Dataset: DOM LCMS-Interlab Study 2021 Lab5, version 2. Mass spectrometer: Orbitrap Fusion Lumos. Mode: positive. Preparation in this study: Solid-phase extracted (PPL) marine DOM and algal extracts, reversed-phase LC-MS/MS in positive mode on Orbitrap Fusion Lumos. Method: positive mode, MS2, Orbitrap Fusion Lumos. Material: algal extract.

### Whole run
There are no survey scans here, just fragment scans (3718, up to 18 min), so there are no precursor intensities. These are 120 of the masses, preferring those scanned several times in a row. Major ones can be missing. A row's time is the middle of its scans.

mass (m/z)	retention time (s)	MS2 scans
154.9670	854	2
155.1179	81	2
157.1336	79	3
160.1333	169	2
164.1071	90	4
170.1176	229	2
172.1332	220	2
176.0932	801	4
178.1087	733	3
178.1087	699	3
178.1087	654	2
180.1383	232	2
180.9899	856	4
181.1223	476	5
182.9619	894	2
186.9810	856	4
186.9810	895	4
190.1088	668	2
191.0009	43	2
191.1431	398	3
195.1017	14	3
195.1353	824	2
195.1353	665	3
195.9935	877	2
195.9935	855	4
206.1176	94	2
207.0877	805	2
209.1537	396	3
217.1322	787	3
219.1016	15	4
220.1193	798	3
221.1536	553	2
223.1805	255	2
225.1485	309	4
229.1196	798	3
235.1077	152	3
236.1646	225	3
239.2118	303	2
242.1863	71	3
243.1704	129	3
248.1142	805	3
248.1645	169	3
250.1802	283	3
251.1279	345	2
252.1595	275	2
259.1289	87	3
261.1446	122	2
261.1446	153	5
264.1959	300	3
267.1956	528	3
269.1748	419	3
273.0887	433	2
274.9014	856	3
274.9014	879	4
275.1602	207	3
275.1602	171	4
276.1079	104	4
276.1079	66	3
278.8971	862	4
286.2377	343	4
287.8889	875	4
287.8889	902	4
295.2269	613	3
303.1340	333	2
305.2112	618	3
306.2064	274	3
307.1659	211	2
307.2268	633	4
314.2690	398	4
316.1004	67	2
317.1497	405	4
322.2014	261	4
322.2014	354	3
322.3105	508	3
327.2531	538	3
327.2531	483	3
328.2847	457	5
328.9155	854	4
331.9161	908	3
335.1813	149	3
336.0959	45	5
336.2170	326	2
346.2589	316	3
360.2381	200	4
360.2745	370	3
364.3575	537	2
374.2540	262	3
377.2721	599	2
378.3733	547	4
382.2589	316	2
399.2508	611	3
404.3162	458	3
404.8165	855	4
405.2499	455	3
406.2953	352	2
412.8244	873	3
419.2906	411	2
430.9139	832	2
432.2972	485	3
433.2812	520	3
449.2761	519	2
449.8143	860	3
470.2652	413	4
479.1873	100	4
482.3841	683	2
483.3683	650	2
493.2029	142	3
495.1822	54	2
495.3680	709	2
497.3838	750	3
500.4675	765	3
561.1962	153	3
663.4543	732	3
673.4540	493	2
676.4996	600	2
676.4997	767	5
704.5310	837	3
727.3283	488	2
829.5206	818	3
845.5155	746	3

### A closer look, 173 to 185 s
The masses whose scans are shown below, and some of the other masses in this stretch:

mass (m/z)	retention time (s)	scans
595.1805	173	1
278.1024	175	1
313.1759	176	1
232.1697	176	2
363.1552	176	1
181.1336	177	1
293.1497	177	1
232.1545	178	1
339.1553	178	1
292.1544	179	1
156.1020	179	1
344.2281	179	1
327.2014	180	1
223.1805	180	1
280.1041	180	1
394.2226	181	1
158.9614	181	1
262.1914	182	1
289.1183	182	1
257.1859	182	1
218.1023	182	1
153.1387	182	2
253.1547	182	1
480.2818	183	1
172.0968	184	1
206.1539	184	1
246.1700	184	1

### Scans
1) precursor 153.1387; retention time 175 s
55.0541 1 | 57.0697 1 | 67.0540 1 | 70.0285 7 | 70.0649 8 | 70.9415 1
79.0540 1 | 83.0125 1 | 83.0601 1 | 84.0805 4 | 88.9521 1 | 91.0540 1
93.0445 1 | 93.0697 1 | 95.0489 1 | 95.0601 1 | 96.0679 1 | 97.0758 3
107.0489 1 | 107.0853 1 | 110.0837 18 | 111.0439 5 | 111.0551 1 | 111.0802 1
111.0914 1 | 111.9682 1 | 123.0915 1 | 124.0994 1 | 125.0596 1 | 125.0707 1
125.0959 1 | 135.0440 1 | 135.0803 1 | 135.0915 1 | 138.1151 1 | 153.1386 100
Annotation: Composition C9H17N2+; not identified further. Class: Azoles.
Fragment ions: 153.1386 = C9H17N2+ (precursor); 107.0853 = C8H11+ loss of CH6N2; 97.0758 = C5H9N2+ loss of C4H8; 95.0601 = C5H7N2+ loss of C4H10; 93.0697 = C7H9+ loss of C2H8N2; 84.0805 = C5H10N+ loss of C4H7N; 79.0540 = C6H7+ loss of C3H10N2; 70.0649 = C4H8N+ loss of C5H9N; 67.0540 = C5H7+ loss of C4H10N2; 57.0697 = C4H9+ loss of C5H8N2

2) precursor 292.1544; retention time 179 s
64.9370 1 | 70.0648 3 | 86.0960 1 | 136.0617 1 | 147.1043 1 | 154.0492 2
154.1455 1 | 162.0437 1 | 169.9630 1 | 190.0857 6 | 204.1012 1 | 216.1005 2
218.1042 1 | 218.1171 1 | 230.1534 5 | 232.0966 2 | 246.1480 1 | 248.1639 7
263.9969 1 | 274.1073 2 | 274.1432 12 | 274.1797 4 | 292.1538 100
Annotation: Composition C16H22NO4+; not identified further.
Fragment ions: 292.1538 = C16H22NO4+ (precursor); 274.1432 = C16H20NO3+ loss of H2O; 248.1639 = C15H22NO2+ loss of CO2; 246.1480 = C15H20NO2+ loss of CH2O2; 232.0966 = C13H14NO3+ loss of C3H8O; 230.1534 = C15H20NO+ loss of CH2O3; 218.1171 = C13H16NO2+ loss of C3H6O2; 216.1005 = C13H14NO2+ loss of C3H8O2; 204.1012 = C12H14NO2+ loss of C4H8O2; 190.0857 = C11H12NO2+; 154.0492 = C7H8NO3+; 147.1043 = C10H13N+•; 86.0960 = C5H12N+; 70.0648 = C4H8N+

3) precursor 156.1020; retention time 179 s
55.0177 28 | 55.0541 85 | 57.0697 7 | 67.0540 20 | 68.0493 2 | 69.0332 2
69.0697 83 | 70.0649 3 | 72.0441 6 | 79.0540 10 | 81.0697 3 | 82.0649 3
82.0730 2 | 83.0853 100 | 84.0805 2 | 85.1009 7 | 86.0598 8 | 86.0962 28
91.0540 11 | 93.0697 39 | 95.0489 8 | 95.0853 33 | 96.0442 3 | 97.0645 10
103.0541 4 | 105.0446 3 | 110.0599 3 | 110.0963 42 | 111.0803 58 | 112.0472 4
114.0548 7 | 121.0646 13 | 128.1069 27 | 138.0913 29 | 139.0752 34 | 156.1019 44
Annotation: Composition C8H14NO2+; not identified further.
Fragment ions: 156.1019 = C8H14NO2+ (precursor); 139.0752 = C8H11O2+ loss of NH3; 138.0913 = C8H12NO+ loss of H2O; 128.1069 = C7H14NO+ loss of CO; 121.0646 = C8H9O+ loss of H2O + NH3; 114.0548 = C5H8NO2+ loss of C3H6; 111.0803 = C7H11O+ loss of CH3NO; 110.0963 = C7H12N+ loss of CH2O2; 103.0541 = C8H7+ loss of 2 H2O + NH3; 97.0645 = C6H9O+ loss of C2H5NO; 95.0853 = C7H11+ loss of CH3NO2; 95.0489 = C6H7O+ loss of C2H7NO; 93.0697 = C7H9+ loss of CH5NO2; 91.0540 = C7H7+; 86.0962 = C5H12N+ loss of C3H2O2; 86.0598 = C4H8NO+ loss of C4H6O; 85.1009 = C6H13+ loss of C2HNO2; 83.0853 = C6H11+ loss of C2H3NO2; 79.0540 = C6H7+ loss of C2H7NO2; 72.0441 = C3H6NO+ loss of C5H8O; 69.0697 = C5H9+ loss of C3H5NO2; 67.0540 = C5H7+ loss of C3H7NO2; 57.0697 = C4H9+ loss of C4H5NO2; 55.0541 = C4H7+; 55.0177 = C3H3O+

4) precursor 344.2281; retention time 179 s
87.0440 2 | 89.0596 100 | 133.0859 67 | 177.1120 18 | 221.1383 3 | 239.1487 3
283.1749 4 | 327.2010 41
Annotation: C14H30O8, seen as [M+NH4]+; assigned to heptaethylene glycol, OCCOCCOCCOCCOCCOCCOCCO. Class: Organooxygen compounds.
Structure candidates for C14H30O8 [M+NH4]+, most likely first: heptaethylene glycol, OCCOCCOCCOCCOCCOCCOCCO (96%); something else (4%)
Fragment ions: 327.2010 = C14H31O8+ loss of NH3; 177.1120 = C8H17O4+ (*CCOCCOCCOCCO); 133.0859 = C6H13O3+ (*CCOCCOCCO); 89.0596 = C4H9O2+ (*CCOCCO)

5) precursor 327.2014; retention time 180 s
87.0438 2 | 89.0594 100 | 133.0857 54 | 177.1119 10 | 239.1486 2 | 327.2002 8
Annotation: Comes out with scan 4, and the two masses fit one molecule, C14H30O8, as [M+NH4]+ there and [M+H]+ here. So this ion is probably C14H31O8+.
Fragment ions: 327.2002 = C14H31O8+ (precursor); 177.1119 = C8H17O4+; 133.0857 = C6H13O3+; 89.0594 = C4H9O2+

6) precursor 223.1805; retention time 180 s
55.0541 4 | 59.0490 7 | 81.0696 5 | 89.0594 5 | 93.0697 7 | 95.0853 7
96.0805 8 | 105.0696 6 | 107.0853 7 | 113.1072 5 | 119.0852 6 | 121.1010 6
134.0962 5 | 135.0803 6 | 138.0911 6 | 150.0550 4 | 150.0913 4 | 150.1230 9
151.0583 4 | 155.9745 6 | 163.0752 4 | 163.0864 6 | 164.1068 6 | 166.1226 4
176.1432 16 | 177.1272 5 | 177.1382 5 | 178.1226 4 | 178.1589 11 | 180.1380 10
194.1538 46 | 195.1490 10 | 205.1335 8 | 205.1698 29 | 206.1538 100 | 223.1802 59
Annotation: Ion C13H23N2O+, likely [M+H]+ of C13H22N2O; structure open.
Fragment ions: 223.1802 = C13H23N2O+ (precursor); 206.1538 = C13H20NO+ loss of NH3; 205.1698 = C13H21N2+ loss of H2O; 195.1490 = C11H19N2O+ loss of C2H4; 194.1538 = C12H20NO+ loss of CH3N; 180.1380 = C11H18NO+ loss of C2H5N; 178.1589 = C12H20N+ loss of CH3NO; 178.1226 = C11H16NO+ loss of C2H7N; 177.1382 = C11H17N2+ loss of C2H6O; 177.1272 = C12H17O+ loss of CH6N2; 176.1432 = C12H18N+ loss of CH5NO; 166.1226 = C10H16NO+ loss of C3H7N; 164.1068 = C10H14NO+ loss of C3H9N; 150.0913 = C9H12NO+ loss of C4H11N; 138.0911 = C8H12NO+ loss of C5H11N; 135.0803 = C9H11O+ loss of C4H12N2; 134.0962 = C9H12N+ loss of C4H11NO; 121.1010 = C9H13+; 119.0852 = C9H11+; 113.1072 = C6H13N2+; 107.0853 = C8H11+; 105.0696 = C8H9+; 96.0805 = C6H10N+; 95.0853 = C7H11+; 93.0697 = C7H9+; 81.0696 = C6H9+; 59.0490 = C3H7O+

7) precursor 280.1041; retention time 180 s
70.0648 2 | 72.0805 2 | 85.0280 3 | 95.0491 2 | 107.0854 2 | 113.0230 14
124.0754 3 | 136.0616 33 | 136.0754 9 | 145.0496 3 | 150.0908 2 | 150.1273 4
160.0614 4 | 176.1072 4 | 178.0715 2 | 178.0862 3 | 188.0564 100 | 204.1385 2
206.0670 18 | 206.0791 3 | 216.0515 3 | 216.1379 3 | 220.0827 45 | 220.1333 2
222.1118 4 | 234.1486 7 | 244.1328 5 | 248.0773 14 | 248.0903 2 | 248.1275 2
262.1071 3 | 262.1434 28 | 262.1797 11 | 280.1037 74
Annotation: Ion C11H14N5O4+, likely [M+H]+ of C11H13N5O4; structure open. Class: Carboxylic acids and derivatives.
Structure candidates for C11H13N5O4 [M+H]+, most likely first: COC(=O)CC(Nc1ncnc2nc[nH]c12)C(=O)OC (in silico) (17%); something else (83%)
Fragment ions: 280.1037 = C11H14N5O4+ (precursor); 248.0773 = C10H10N5O3+ loss of CH4O; 220.0827 = C9H10N5O2+ loss of C2H4O2; 206.0670 = C8H8N5O2+ loss of C3H6O2; 188.0564 = C8H6N5O+ loss of C3H8O3; 160.0614 = C7H6N5+; 136.0754 = C8H10NO+; 136.0616 = C5H6N5+; 113.0230 = C5H5O3+

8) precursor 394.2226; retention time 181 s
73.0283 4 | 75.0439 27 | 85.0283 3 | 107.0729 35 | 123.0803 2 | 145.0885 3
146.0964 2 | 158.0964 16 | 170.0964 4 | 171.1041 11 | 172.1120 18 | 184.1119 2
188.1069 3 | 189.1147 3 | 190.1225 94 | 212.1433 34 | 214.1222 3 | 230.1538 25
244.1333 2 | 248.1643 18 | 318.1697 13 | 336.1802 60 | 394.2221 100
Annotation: Composition C21H32NO6+; not identified further.
Fragment ions: 394.2221 = C21H32NO6+ (precursor); 336.1802 = C18H26NO5+ loss of C3H6O; 318.1697 = C18H24NO4+ loss of C3H8O2; 248.1643 = C15H22NO2+; 230.1538 = C15H20NO+; 212.1433 = C15H18N+; 190.1225 = C12H16NO+; 172.1120 = C12H14N+; 171.1041 = C12H13N+•; 158.0964 = C11H12N+; 107.0729 = C7H9N+•; 75.0439 = C3H7O2+; 73.0283 = C3H5O2+

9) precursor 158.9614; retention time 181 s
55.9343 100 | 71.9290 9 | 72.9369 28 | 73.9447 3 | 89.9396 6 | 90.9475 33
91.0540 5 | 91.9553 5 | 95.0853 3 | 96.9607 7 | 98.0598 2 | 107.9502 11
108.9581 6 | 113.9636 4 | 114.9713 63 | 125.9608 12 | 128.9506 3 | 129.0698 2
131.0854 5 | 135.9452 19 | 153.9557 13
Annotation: Reads as salt cluster ion.

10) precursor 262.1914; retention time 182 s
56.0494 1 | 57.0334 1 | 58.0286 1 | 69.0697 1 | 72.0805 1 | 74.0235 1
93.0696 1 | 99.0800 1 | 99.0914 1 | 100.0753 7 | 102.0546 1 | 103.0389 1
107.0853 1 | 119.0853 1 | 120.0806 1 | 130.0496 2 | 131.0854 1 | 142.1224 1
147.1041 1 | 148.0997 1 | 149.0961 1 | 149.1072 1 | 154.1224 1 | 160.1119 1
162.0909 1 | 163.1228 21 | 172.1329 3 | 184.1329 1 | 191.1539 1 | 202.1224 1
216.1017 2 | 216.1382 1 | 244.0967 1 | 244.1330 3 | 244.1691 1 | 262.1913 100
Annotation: By mass alone: 163.1228 C10H15N2+, 154.1224 C9H16NO+, 142.1224 C8H16NO+, 100.0753 C5H10NO+, 72.0805 C4H10N+, 58.0286 C2H4NO+. Formula candidates: C15H24N3O+ 0.22.

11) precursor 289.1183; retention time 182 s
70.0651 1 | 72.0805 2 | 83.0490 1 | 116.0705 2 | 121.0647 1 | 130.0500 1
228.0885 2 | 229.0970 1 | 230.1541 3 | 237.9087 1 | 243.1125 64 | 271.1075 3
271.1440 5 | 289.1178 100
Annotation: Ion C15H17N2O4+, likely [M+H]+ of C15H16N2O4; structure open.
Fragment ions: 289.1178 = C15H17N2O4+ (precursor); 271.1075 = C15H15N2O3+ loss of H2O; 243.1125 = C14H15N2O2+ loss of CH2O2

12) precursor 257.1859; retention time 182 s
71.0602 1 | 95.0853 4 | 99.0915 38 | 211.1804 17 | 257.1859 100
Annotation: Composition C13H25N2O3+; not identified further.
Fragment ions: 257.1859 = C13H25N2O3+ (precursor); 211.1804 = C12H23N2O+ loss of CH2O2; 99.0915 = C5H11N2+; 95.0853 = C7H11+

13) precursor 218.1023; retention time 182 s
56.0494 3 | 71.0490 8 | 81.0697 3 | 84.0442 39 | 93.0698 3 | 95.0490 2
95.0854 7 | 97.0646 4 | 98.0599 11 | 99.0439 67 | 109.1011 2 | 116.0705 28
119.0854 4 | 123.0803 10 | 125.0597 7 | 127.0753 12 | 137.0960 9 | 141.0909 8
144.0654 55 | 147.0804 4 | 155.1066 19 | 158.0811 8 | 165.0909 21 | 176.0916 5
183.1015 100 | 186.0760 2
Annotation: Ion C9H16NO5+, likely [M+H]+ of C9H15NO5; structure open.
Structure candidates for C9H15NO5 [M+H]+, most likely first: dimethyl (2S)-2-acetamidopentanedioate, COC(=O)CCC(NC(C)=O)C(=O)OC (45%); 2-(butanoylamino)pentanedioic acid, CCCC(=O)NC(CCC(=O)O)C(=O)O (16%); something else (39%)
Fragment ions: 176.0916 = C7H14NO4+ loss of C2H2O; 158.0811 = C7H12NO3+ loss of C2H4O2; 144.0654 = C6H10NO3+ loss of C3H6O2; 141.0909 = C8H13O2+ loss of CH3NO3; 127.0753 = C7H11O2+ loss of C2H5NO3; 125.0597 = C7H9O2+ loss of C2H7NO3; 123.0803 = C8H11O+ loss of CH5NO4; 116.0705 = C5H10NO2+; 99.0439 = C5H7O2+; 98.0599 = C5H8NO+; 95.0854 = C7H11+; 84.0442 = C4H6NO+; 71.0490 = C4H7O+

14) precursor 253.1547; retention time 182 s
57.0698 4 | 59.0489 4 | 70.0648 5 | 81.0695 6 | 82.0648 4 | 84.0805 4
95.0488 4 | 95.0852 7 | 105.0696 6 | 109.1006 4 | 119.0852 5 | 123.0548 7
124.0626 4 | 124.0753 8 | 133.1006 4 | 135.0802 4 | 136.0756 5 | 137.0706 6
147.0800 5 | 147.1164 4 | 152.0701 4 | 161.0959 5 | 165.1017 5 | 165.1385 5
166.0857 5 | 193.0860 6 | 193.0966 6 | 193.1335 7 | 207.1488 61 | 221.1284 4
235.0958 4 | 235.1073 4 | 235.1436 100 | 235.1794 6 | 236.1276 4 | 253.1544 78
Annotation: Ion C13H21N2O3+, likely [M+H]+ of C13H20N2O3; structure open.
Fragment ions: 253.1544 = C13H21N2O3+ (precursor); 236.1276 = C13H18NO3+ loss of NH3; 235.1436 = C13H19N2O2+ loss of H2O; 221.1284 = C12H17N2O2+ loss of CH4O; 207.1488 = C12H19N2O+ loss of CH2O2; 193.1335 = C11H17N2O+ loss of C2H4O2; 193.0966 = C10H13N2O2+ loss of C3H8O; 193.0860 = C11H13O3+ loss of C2H8N2; 166.0857 = C9H12NO2+ loss of C4H9NO; 165.1385 = C10H17N2+ loss of C3H4O3; 165.1017 = C9H13N2O+ loss of C4H8O2; 161.0959 = C11H13O+ loss of C2H8N2O2; 147.1164 = C11H15+; 147.0800 = C10H11O+; 137.0706 = C7H9N2O+; 136.0756 = C8H10NO+; 135.0802 = C9H11O+; 133.1006 = C10H13+; 124.0753 = C7H10NO+; 123.0548 = C6H7N2O+; 119.0852 = C9H11+; 109.1006 = C8H13+; 105.0696 = C8H9+; 95.0852 = C7H11+; 95.0488 = C6H7O+; 84.0805 = C5H10N+; 82.0648 = C5H8N+; 81.0695 = C6H9+; 70.0648 = C4H8N+; 59.0489 = C3H7O+; 57.0698 = C4H9+

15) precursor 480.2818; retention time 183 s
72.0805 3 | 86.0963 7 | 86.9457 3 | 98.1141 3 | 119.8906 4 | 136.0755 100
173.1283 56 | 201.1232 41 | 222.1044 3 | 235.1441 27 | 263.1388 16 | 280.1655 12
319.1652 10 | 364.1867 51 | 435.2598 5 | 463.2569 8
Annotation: Ion C23H38N5O6+, likely [M+H]+ of C23H37N5O6; structure open. Class: Polypeptides.
Fragment ions: 435.2598 = C22H35N4O5+ loss of CH3NO; 364.1867 = C18H26N3O5+; 319.1652 = C17H23N2O4+; 280.1655 = C14H22N3O3+; 263.1388 = C14H19N2O3+; 235.1441 = C13H19N2O2+; 201.1232 = C9H17N2O3+; 173.1283 = C8H17N2O2+; 136.0755 = C8H10NO+; 86.0963 = C5H12N+

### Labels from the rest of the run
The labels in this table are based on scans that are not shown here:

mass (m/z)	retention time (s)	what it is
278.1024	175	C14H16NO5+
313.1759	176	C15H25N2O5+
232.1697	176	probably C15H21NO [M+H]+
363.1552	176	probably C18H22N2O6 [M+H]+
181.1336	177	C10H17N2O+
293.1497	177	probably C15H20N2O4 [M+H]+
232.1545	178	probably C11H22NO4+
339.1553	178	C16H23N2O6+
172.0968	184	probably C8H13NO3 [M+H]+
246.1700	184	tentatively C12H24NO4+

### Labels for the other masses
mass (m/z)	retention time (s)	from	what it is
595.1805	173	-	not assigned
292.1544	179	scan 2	C16H22NO4+
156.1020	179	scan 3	C8H14NO2+
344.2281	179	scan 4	heptaethylene glycol, C14H30O8 [M+NH4]+, usually a lab contaminant
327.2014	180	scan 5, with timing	probably [M+H]+ of the molecule that gives 344.2281 (heptaethylene glycol), usually a lab contaminant
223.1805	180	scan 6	probably C13H22N2O [M+H]+
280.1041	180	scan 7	probably C11H13N5O4 [M+H]+
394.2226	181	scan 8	C21H32NO6+
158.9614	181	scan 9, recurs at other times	probably a salt cluster ion (perhaps background, or a peak's tail)
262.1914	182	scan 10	not assigned
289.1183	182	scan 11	probably C15H16N2O4 [M+H]+
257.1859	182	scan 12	C13H25N2O3+
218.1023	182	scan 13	probably C9H15NO5 [M+H]+
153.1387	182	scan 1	C9H17N2+
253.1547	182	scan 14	probably C13H20N2O3 [M+H]+
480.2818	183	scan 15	probably C23H37N5O6 [M+H]+
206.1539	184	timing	probably [M+H-NH3]+ of the molecule that gives 223.1805 (C13H22N2O)

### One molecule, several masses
- At 179 s, 2 masses probably come from one molecule, heptaethylene glycol (C14H30O8), usually a lab contaminant: 344.2281 [M+NH4]+ and 327.2014 [M+H]+.
- At 180 s, 2 masses probably come from one molecule, C13H22N2O: 223.1805 [M+H]+ and 206.1539 [M+H-NH3]+.